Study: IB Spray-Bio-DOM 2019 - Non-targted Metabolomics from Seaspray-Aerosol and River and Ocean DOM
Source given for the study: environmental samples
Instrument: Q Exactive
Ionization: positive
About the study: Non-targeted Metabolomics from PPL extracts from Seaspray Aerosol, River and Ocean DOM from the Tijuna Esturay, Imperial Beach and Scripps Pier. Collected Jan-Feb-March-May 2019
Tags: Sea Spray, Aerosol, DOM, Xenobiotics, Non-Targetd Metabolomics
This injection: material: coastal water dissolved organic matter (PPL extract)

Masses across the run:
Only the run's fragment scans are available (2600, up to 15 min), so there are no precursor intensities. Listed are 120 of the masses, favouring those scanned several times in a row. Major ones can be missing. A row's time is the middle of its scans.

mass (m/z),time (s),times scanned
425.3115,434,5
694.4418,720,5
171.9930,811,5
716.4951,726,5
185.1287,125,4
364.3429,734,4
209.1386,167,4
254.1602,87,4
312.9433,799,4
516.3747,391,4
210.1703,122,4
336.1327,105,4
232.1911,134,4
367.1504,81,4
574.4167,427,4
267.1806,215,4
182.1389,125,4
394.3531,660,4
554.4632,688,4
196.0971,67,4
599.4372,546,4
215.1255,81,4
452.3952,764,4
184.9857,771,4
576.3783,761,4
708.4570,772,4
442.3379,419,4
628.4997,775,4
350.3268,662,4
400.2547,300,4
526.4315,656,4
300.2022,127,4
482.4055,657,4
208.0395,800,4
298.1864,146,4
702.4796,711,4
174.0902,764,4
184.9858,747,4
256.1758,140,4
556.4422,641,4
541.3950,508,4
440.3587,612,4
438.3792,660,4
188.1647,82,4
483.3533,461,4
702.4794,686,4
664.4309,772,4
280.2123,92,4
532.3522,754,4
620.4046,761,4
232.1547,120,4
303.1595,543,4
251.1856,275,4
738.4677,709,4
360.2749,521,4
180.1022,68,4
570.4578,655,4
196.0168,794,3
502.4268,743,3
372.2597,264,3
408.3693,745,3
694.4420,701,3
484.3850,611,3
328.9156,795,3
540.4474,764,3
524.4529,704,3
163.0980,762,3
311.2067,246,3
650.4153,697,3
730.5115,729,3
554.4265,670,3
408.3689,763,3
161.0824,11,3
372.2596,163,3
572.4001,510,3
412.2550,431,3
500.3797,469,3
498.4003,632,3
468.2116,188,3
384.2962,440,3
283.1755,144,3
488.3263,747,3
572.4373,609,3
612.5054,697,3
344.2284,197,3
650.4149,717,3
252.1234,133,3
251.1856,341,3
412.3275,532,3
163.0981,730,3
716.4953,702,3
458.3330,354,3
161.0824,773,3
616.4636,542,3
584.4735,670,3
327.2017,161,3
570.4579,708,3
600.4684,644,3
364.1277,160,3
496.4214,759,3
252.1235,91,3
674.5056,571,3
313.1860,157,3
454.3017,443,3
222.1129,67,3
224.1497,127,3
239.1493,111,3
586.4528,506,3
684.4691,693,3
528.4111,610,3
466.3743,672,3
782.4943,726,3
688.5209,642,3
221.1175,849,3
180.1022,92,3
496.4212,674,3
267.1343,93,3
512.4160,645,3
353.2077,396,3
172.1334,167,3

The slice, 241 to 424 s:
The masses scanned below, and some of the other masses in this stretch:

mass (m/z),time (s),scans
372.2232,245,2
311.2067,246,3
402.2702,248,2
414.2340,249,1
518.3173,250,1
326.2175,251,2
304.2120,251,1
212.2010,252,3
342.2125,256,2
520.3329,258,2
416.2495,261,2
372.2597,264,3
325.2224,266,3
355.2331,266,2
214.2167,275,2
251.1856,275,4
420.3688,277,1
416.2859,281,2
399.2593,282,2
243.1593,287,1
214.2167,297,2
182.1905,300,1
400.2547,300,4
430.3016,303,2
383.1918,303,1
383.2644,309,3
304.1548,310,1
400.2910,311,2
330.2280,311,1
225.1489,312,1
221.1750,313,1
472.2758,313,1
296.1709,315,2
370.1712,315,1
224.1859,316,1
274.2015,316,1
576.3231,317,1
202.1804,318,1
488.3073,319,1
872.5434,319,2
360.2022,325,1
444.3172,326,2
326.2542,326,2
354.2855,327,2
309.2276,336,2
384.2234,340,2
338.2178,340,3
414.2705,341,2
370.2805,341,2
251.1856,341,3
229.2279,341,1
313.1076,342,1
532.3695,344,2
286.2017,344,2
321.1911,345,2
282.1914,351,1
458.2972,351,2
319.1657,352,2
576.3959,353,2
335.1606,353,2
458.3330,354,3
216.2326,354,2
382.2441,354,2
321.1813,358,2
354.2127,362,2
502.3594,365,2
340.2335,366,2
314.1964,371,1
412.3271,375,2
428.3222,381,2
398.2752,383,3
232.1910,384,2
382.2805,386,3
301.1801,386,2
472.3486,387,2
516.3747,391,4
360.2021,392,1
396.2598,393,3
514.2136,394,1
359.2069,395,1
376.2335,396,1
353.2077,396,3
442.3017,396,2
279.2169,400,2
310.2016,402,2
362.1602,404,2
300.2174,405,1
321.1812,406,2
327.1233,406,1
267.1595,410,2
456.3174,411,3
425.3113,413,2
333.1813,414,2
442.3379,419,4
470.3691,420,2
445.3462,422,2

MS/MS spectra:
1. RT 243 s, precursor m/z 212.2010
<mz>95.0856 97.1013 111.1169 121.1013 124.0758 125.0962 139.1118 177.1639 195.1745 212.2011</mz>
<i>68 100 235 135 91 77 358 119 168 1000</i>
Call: Ion formula C13H26NO+; adduct and structure open.

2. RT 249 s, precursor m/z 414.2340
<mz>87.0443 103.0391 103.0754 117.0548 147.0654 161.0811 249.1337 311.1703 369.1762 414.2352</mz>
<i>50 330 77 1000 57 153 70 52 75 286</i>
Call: Fragments: 161.0811 C7H13O4+, 117.0548 C5H9O3+, 103.0754 C5H11O2+, 103.0391 C4H7O3+. Ion C17H36NO10+, likely [M+NH4]+ of C17H32O10; structure open. Likely class: Carboxylic acids and derivatives.
Possible structures for C17H32O10 [M+NH4]+ (probability): COC(=O)CCOCCOCCOCCOCCOCCOCC(=O)OC: 0.19 | COC(=O)CCOCCOCCOCCOCCOCCOCCC(=O)O: 0.09 | CCOC(=O)COCCOCCOCCOCCOCCOCC(=O)OC (in silico): 0.08 | something else: 0.64

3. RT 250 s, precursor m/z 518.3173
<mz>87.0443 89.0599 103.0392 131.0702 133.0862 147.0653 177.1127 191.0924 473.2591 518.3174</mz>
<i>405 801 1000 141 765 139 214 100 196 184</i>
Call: Assigned ions: 103.0392 C4H7O3+, 89.0599 C4H9O2+, 87.0443 C4H7O2+. Ion C22H48NO12+, likely [M+NH4]+ of C22H44O12; structure open.
Possible structures for C22H44O12 [M+NH4]+ (probability): CCOC(=O)COCCOCCOCCOCCOCCOCCOCCOCCOCCO (in silico): 0.20 | COC(=O)CCOCCOCCOCCOCCOCCOCCOCCOCCOCCO: 0.03 | something else: 0.77

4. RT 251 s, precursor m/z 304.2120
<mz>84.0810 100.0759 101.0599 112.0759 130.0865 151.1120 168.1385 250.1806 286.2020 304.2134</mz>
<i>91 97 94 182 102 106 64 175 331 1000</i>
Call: Fragment formulas: 286.2020 C15H28NO4+, 112.0759 C6H10NO+. Ion C15H30NO5+, likely [M+H]+ of C15H29NO5; structure open.

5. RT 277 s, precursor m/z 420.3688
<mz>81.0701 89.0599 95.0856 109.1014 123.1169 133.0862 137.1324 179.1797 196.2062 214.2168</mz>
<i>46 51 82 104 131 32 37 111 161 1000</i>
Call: Tentative composition C23H50NO5+.

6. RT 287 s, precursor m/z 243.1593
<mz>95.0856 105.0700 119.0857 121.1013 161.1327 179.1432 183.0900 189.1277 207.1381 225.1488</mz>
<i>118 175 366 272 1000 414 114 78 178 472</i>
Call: Peaks explained: 225.1488 C13H21O3+, 161.1327 C12H17+. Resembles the [M+H]+ spectrum of Dodecanedioic acid (O=C(O)CCCCCCCCCCC(=O)O, m/z 231.1591); the precursor differs by +C. Formula C13H22O4, [M+H]+. The scaffold is a hypothesis.

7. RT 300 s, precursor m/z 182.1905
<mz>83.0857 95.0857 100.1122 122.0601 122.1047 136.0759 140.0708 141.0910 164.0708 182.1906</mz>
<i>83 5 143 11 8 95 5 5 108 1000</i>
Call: Ion formula C12H24N+; adduct and structure open.

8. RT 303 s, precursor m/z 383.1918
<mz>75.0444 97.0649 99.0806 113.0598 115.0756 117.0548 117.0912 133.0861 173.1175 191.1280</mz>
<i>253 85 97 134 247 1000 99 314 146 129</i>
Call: Assigned product ions: 173.1175 C9H17O3+, 117.0548 C5H9O3+, 115.0756 C6H11O2+, 75.0444 C3H7O2+. Ion C16H31O10+, likely [M+H]+ of C16H30O10; structure open.

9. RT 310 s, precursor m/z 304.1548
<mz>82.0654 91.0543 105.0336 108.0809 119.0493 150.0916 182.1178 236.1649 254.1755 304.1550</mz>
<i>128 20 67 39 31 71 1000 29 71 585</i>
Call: The precursor loses C7H6O2 (benzoic acid) to 182.1178. Putatively Cocaine (C17H21NO4, [M+H]+): COC(=O)C1C(OC(=O)c2ccccc2)CC2CCC1N2C

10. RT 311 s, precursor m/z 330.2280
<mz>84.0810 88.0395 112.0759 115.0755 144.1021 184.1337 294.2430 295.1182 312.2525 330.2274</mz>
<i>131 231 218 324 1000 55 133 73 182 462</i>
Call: Fragment formulas: 144.1021 C7H14NO2+, 115.0755 C6H11O2+, 112.0759 C6H10NO+, 88.0395 C3H6NO2+. Ion formula C17H32NO5+; adduct and structure open.

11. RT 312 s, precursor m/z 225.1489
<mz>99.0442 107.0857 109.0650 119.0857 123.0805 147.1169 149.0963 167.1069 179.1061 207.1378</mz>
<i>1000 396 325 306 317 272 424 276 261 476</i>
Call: Assigned ions: 207.1378 C13H19O2+, 149.0963 C10H13O+, 99.0442 C5H7O2+. Ion C13H21O3+, likely [M+H]+ of C13H20O3; structure open.

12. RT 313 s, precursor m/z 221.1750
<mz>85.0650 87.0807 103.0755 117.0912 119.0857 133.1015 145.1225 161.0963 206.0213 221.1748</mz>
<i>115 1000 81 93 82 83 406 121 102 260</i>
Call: Assigned ions: 145.1225 C8H17O2+, 117.0912 C6H13O2+, 87.0807 C5H11O+, 85.0650 C5H9O+. Ion C11H25O4+, likely [M+H]+ of C11H24O4; structure open. Likely class: Organooxygen compounds.

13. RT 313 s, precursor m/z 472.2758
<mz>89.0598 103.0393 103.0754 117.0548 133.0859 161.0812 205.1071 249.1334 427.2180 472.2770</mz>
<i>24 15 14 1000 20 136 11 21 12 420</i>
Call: Ion C20H42NO11+, likely [M+NH4]+ of C20H38O11; structure open.
Possible structures for C20H38O11 [M+NH4]+ (probability): CCOC(=O)CCOCCOCCOCCOCCOCCOCCOCC(=O)OC: 0.12 | COC(=O)COCCOCCOCCOCCOCCOCCOCCOCC(C)=O (in silico): 0.05 | COC(=O)CCCOCCOCCOCCOCCOCCOCCOCC(=O)OC (in silico): 0.03 | something else: 0.80

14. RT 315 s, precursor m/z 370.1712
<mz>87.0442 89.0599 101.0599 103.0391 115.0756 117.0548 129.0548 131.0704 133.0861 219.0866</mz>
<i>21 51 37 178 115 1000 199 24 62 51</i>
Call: Peaks explained: 219.0866 C9H15O6+, 129.0548 C6H9O3+, 117.0548 C5H9O3+, 115.0756 C6H11O2+, 103.0391 C4H7O3+, 89.0599 C4H9O2+. Ion C14H28NO10+, likely [M+NH4]+ of C14H24O10; structure open. Likely class: Carboxylic acids and derivatives.

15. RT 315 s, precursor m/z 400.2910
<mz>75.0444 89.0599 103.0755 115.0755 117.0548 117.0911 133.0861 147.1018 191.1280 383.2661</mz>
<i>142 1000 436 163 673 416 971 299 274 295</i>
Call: Fragment formulas: 191.1280 C9H19O4+, 147.1018 C7H15O3+, 117.0911 C6H13O2+, 117.0548 C5H9O3+, 103.0755 C5H11O2+, 89.0599 C4H9O2+. Ion C18H42NO8+, likely [M+NH4]+ of C18H38O8; structure open. Likely class: Organooxygen compounds.

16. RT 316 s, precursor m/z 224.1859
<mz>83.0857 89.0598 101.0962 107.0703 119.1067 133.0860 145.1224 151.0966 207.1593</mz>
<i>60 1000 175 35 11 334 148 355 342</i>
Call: Assigned ions: 207.1593 C10H23O4+, 151.0966 C6H15O4+, 89.0598 C4H9O2+. [M+NH4]+ of C10H22O4: Triethylene glycol monobutyl ether, CCCCOCCOCCOCCO.
Possible structures for C10H22O4 [M+NH4]+ (probability): Triethylene glycol monobutyl ether, CCCCOCCOCCOCCO: 0.96 | something else: 0.04

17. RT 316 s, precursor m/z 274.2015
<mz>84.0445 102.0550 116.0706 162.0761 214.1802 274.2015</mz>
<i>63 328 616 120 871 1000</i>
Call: Fragments: 214.1802 C12H24NO2+, 162.0761 C6H12NO4+, 116.0706 C5H10NO2+, 102.0550 C4H8NO2+. Ion formula C14H28NO4+; adduct and structure open. Likely class: Carboxylic acids and derivatives.

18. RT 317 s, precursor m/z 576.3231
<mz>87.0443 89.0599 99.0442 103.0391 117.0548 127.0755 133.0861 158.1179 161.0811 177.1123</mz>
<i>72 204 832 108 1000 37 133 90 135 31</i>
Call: Assigned ions: 117.0548 C5H9O3+, 99.0442 C5H7O2+, 89.0599 C4H9O2+. Ion C24H50NO14+, likely [M+NH4]+ of C24H46O14; structure open. Likely class: Carboxylic acids and derivatives.
Possible structures for C24H46O14 [M+NH4]+ (probability): O=C(O)CCOCCOCCOCCOCCOCCOCCOCCOCCOCCOCCC(=O)O: 0.43 | O=C(CCOCCOCCC(=O)OCCOCCOCCOCCO)OCCOCCOCCOCCO (in silico): 0.03 | something else: 0.54

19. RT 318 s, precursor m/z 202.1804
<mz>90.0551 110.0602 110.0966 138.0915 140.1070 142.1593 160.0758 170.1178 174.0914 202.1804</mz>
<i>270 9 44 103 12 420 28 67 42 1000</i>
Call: Fragment formulas: 142.1593 C9H20N+, 110.0966 C7H12N+, 90.0551 C3H8NO2+. Ion C11H24NO2+, likely [M+H]+ of C11H23NO2; structure open. Likely class: Carboxylic acids and derivatives.
Possible structures for C11H23NO2 [M+H]+ (probability): CCCCCC(CC)NC(C)C(=O)O: 0.06 | 3-(octylamino)propanoic acid, CCCCCCCCNCCC(=O)O: 0.04 | something else: 0.90

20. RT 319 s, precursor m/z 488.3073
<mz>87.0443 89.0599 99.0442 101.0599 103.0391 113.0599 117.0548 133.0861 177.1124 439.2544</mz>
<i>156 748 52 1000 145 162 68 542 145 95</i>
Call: Peaks explained: 113.0599 C6H9O2+, 101.0599 C5H9O2+, 89.0599 C4H9O2+, 87.0443 C4H7O2+. Ion C21H46NO11+, likely [M+NH4]+ of C21H42O11; structure open.

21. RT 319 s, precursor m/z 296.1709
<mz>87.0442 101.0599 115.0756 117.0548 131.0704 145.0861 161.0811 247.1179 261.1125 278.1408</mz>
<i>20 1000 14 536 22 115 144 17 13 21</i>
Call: Fragment formulas: 161.0811 C7H13O4+, 145.0861 C7H13O3+, 117.0548 C5H9O3+, 101.0599 C5H9O2+. Ion C12H26NO7+, likely [M+NH4]+ of C12H22O7; structure open.

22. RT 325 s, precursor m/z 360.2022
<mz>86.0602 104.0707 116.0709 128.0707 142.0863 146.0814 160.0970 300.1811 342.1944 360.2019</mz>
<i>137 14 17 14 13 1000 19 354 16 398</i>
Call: Fragments: 300.1811 C15H26NO5+, 146.0814 C6H12NO3+. Ion formula C17H30NO7+; adduct and structure open.

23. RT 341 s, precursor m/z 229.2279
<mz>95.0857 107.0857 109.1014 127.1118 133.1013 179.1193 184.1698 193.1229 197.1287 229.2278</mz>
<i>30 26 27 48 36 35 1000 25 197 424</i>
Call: Fragments: 184.1698 C11H22NO+, 127.1118 C8H15O+. Ion C13H29N2O+, likely [M+H]+ of C13H28N2O; structure open.
Possible structures for C13H28N2O [M+H]+ (probability): N-[3-(dimethylamino)propyl]octanamide, CCCCCCCC(=O)NCCCN(C)C: 0.50 | something else: 0.50

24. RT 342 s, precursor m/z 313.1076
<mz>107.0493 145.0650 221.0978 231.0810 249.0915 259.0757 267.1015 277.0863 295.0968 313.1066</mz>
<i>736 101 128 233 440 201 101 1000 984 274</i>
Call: Assigned ions: 295.0968 C18H15O4+, 277.0863 C18H13O3+, 107.0493 C7H7O+. Ion formula C18H17O5+; adduct and structure open.

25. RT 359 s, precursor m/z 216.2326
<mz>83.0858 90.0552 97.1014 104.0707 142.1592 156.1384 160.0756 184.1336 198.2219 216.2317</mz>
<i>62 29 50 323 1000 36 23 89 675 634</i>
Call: Ion C13H30NO+, likely [M+H]+ of C13H29NO; structure open.

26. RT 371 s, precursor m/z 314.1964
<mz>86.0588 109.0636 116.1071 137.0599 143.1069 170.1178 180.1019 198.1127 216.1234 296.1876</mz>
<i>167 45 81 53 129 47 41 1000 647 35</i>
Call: Peaks explained: 216.1234 C10H18NO4+, 198.1127 C10H16NO3+, 143.1069 C8H15O2+. Ion formula C16H28NO5+; adduct and structure open.

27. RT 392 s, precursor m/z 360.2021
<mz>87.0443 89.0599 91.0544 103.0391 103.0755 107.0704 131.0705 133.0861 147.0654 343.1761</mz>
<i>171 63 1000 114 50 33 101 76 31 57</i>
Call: Peaks explained: 103.0391 C4H7O3+, 91.0544 C7H7+, 87.0443 C4H7O2+. Ion C17H30NO7+, likely [M+NH4]+ of C17H26O7; structure open. Likely class: Benzene and substituted derivatives.
Possible structures for C17H26O7 [M+NH4]+ (probability): O=C(COCCOCCOCCOCCO)OCc1ccccc1: 0.11 | O=C(O)COCCOCCOCCOCCOCc1ccccc1: 0.08 | something else: 0.81

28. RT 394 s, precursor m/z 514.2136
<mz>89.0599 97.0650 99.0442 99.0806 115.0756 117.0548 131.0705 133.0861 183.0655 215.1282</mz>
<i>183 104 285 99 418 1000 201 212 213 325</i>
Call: Assigned ions: 215.1282 C11H19O4+, 183.0655 C9H11O4+, 131.0705 C6H11O3+, 117.0548 C5H9O3+, 115.0756 C6H11O2+, 99.0442 C5H7O2+. Ion C20H36NO14+, likely [M+NH4]+ of C20H32O14; structure open.

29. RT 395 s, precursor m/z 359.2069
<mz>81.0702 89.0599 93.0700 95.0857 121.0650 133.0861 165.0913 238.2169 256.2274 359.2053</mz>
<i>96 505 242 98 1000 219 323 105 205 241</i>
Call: Fragments: 121.0650 C8H9O+, 89.0599 C4H9O2+. Ion C18H31O7+, likely [M+H]+ of C18H30O7; structure open.
Possible structures for C18H30O7 [M+H]+ (probability): OCCOCCOCCOCCOCCOCCOc1ccccc1: 0.44 | O=C1CCC2C1CC1OCCOCCOCCOCCOCCOC12: 0.03 | something else: 0.53

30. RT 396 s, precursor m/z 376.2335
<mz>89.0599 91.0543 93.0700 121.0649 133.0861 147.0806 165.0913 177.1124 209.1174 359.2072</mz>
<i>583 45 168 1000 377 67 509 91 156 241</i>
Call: Comes out with scan 29, and together they fit one molecule, C18H30O7, as [M+H]+ there and [M+NH4]+ here. Neutral losses: NH3 to 359.2072. Peaks explained: 165.0913 C10H13O2+, 121.0649 C8H9O+, 89.0599 C4H9O2+. [M+NH4]+ of C18H30O7, probably OCCOCCOCCOCCOCCOCCOc1ccccc1. Likely class: Phenol ethers.
Possible structures for C18H30O7 [M+NH4]+ (probability): OCCOCCOCCOCCOCCOCCOc1ccccc1: 0.78 | something else: 0.22

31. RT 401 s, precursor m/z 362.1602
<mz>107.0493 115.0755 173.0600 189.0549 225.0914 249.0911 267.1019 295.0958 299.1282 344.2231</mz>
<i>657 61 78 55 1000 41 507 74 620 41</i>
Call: Assigned ions: 299.1282 C18H19O4+, 267.1019 C17H15O3+, 225.0914 C15H13O2+, 173.0600 C11H9O2+, 115.0755 C6H11O2+, 107.0493 C7H7O+. Ion C19H24NO6+, likely [M+NH4]+ of C19H20O6; structure open.

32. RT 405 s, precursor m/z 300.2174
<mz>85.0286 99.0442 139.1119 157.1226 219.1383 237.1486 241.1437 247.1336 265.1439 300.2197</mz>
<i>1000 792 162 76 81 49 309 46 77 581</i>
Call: Peaks explained: 241.1437 C13H21O4+, 99.0442 C5H7O2+, 85.0286 C4H5O2+. [M+H]+ of CAR 9:1, C16H29NO4 (rule-based lipid annotation).

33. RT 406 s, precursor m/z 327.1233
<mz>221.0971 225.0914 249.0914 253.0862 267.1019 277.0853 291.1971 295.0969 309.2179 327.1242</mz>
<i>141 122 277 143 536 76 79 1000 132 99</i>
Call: Elutes with scan 31, and the two masses fit one molecule, C19H20O6, as [M+NH4]+ there and [M+H-H2O]+ here. That would make the ion C19H19O5+.

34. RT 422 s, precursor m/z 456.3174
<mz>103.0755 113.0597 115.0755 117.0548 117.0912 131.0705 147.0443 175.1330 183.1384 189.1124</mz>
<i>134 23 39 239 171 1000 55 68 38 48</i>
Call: Assigned ions: 131.0705 C6H11O3+, 117.0548 C5H9O3+. Ion C21H46NO9+, likely [M+NH4]+ of C21H42O9; structure open.

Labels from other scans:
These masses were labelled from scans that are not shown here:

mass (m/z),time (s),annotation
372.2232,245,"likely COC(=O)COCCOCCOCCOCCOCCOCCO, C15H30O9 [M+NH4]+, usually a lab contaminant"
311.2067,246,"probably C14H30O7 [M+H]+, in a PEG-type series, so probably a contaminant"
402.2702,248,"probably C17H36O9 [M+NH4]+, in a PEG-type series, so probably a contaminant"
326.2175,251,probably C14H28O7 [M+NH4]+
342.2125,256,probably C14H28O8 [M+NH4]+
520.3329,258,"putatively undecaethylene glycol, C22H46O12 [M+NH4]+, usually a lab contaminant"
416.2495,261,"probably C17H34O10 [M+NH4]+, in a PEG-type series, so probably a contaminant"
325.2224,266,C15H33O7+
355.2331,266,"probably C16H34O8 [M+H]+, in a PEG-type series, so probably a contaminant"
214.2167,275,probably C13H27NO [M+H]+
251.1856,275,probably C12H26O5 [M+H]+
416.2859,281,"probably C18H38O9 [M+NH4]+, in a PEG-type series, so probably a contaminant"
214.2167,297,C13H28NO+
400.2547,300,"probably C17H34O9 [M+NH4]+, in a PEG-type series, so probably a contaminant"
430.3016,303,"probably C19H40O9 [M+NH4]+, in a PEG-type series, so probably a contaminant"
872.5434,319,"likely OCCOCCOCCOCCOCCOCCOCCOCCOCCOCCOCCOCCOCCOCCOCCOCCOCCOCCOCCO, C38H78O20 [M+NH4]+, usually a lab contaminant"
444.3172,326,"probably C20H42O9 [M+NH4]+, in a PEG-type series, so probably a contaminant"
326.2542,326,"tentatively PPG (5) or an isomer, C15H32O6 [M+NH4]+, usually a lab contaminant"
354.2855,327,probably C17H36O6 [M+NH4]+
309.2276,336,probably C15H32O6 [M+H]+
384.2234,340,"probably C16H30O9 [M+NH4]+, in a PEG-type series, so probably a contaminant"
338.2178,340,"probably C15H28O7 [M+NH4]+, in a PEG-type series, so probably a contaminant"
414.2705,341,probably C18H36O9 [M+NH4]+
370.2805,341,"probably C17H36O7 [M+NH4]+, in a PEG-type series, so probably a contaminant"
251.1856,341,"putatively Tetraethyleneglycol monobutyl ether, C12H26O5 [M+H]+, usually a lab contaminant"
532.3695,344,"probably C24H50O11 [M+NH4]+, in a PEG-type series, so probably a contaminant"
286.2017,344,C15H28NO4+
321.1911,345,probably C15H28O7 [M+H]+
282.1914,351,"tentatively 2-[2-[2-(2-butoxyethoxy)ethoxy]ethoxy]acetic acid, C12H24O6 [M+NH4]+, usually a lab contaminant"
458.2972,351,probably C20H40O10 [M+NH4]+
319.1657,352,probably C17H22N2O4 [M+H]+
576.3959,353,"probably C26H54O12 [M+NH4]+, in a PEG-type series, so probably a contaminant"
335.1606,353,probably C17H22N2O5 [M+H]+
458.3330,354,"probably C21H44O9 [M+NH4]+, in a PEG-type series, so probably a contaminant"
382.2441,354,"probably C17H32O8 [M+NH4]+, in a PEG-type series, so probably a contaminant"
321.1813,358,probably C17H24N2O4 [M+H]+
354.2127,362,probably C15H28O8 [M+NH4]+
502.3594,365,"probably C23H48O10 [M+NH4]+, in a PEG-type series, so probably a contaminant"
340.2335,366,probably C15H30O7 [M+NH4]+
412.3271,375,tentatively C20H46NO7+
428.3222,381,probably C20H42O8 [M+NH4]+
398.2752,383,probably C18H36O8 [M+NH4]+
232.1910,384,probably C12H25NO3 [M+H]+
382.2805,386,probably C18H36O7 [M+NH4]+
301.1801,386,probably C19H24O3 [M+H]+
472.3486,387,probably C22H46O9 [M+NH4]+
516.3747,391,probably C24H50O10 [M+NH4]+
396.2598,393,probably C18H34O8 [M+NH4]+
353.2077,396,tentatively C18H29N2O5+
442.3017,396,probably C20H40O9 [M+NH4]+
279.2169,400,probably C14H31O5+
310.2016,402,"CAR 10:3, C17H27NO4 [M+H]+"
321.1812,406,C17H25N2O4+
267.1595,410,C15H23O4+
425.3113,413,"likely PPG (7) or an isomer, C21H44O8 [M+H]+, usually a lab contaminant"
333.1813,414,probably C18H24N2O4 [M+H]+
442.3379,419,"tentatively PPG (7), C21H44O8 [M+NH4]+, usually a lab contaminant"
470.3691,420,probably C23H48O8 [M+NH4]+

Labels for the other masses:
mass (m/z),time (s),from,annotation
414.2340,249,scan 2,"probably C17H32O10 [M+NH4]+, in a PEG-type series, so probably a contaminant"
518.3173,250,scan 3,"probably C22H44O12 [M+NH4]+, in a PEG-type series, so probably a contaminant"
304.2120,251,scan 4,probably C15H29NO5 [M+H]+
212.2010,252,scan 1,C13H26NO+
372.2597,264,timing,"probably [M+NH4]+ of the molecule that gives 355.2331 (C16H34O8), in a PEG-type series, so probably a contaminant"
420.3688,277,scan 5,tentatively C23H50NO5+
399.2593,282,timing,"probably [M+H]+ of the molecule that gives 416.2859 (C18H38O9), in a PEG-type series, so probably a contaminant"
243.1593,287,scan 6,probably C13H22O4 [M+H]+
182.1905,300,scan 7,C12H24N+
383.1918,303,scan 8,probably C16H30O10 [M+H]+
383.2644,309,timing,"probably [M+H]+ of the molecule that gives 400.2910 (C18H38O8), in a PEG-type series, so probably a contaminant"
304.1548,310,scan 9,"putatively Cocaine, C17H21NO4 [M+H]+"
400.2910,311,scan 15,"probably C18H38O8 [M+NH4]+, in a PEG-type series, so probably a contaminant"
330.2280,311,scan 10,C17H32NO5+
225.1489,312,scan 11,probably C13H20O3 [M+H]+
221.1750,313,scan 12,probably C11H24O4 [M+H]+
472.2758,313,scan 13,"probably C20H38O11 [M+NH4]+, in a PEG-type series, so probably a contaminant"
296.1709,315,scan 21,"probably C12H22O7 [M+NH4]+, in a PEG-type series, so probably a contaminant"
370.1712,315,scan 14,probably C14H24O10 [M+NH4]+
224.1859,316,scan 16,"Triethylene glycol monobutyl ether, C10H22O4 [M+NH4]+, usually a lab contaminant"
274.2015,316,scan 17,C14H28NO4+
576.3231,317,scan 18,probably C24H46O14 [M+NH4]+
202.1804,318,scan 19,probably C11H23NO2 [M+H]+
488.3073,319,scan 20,"probably C21H42O11 [M+NH4]+, in a PEG-type series, so probably a contaminant"
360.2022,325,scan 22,C17H30NO7+
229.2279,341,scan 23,probably C13H28N2O [M+H]+
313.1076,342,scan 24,C18H17O5+
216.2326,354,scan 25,probably C13H29NO [M+H]+
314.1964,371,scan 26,C16H28NO5+
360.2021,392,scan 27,probably C17H26O7 [M+NH4]+
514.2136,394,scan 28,probably C20H32O14 [M+NH4]+
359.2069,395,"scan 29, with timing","probably [M+H]+ of the molecule that gives 376.2335 (likely OCCOCCOCCOCCOCCOCCOc1ccccc1), usually a lab contaminant"
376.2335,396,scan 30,"likely OCCOCCOCCOCCOCCOCCOc1ccccc1, C18H30O7 [M+NH4]+, usually a lab contaminant"
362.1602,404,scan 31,probably C19H20O6 [M+NH4]+
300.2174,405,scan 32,"CAR 9:1, C16H29NO4 [M+H]+"
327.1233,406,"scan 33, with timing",probably [M+H-H2O]+ of the molecule that gives 362.1602 (C19H20O6)
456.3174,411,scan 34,"probably C21H42O9 [M+NH4]+, in a PEG-type series, so probably a contaminant"
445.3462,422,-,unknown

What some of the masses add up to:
- At 266 s, 2 masses probably come from one molecule, C16H34O8, in a PEG-type series, so probably a contaminant: 355.2331 [M+H]+ and 372.2597 [M+NH4]+.
- At 281 s, 2 masses probably come from one molecule, C18H38O9, in a PEG-type series, so probably a contaminant: 416.2859 [M+NH4]+ and 399.2593 [M+H]+.
- At 311 s, 2 masses probably come from one molecule, C18H38O8, in a PEG-type series, so probably a contaminant: 400.2910 [M+NH4]+ and 383.2644 [M+H]+.
- At 396 s, 2 masses probably come from one molecule, likely OCCOCCOCCOCCOCCOCCOc1ccccc1 (C18H30O7), usually a lab contaminant: 376.2335 [M+NH4]+ and 359.2069 [M+H]+.
- At 404 s, 2 masses probably come from one molecule, C19H20O6: 362.1602 [M+NH4]+ and 327.1233 [M+H-H2O]+.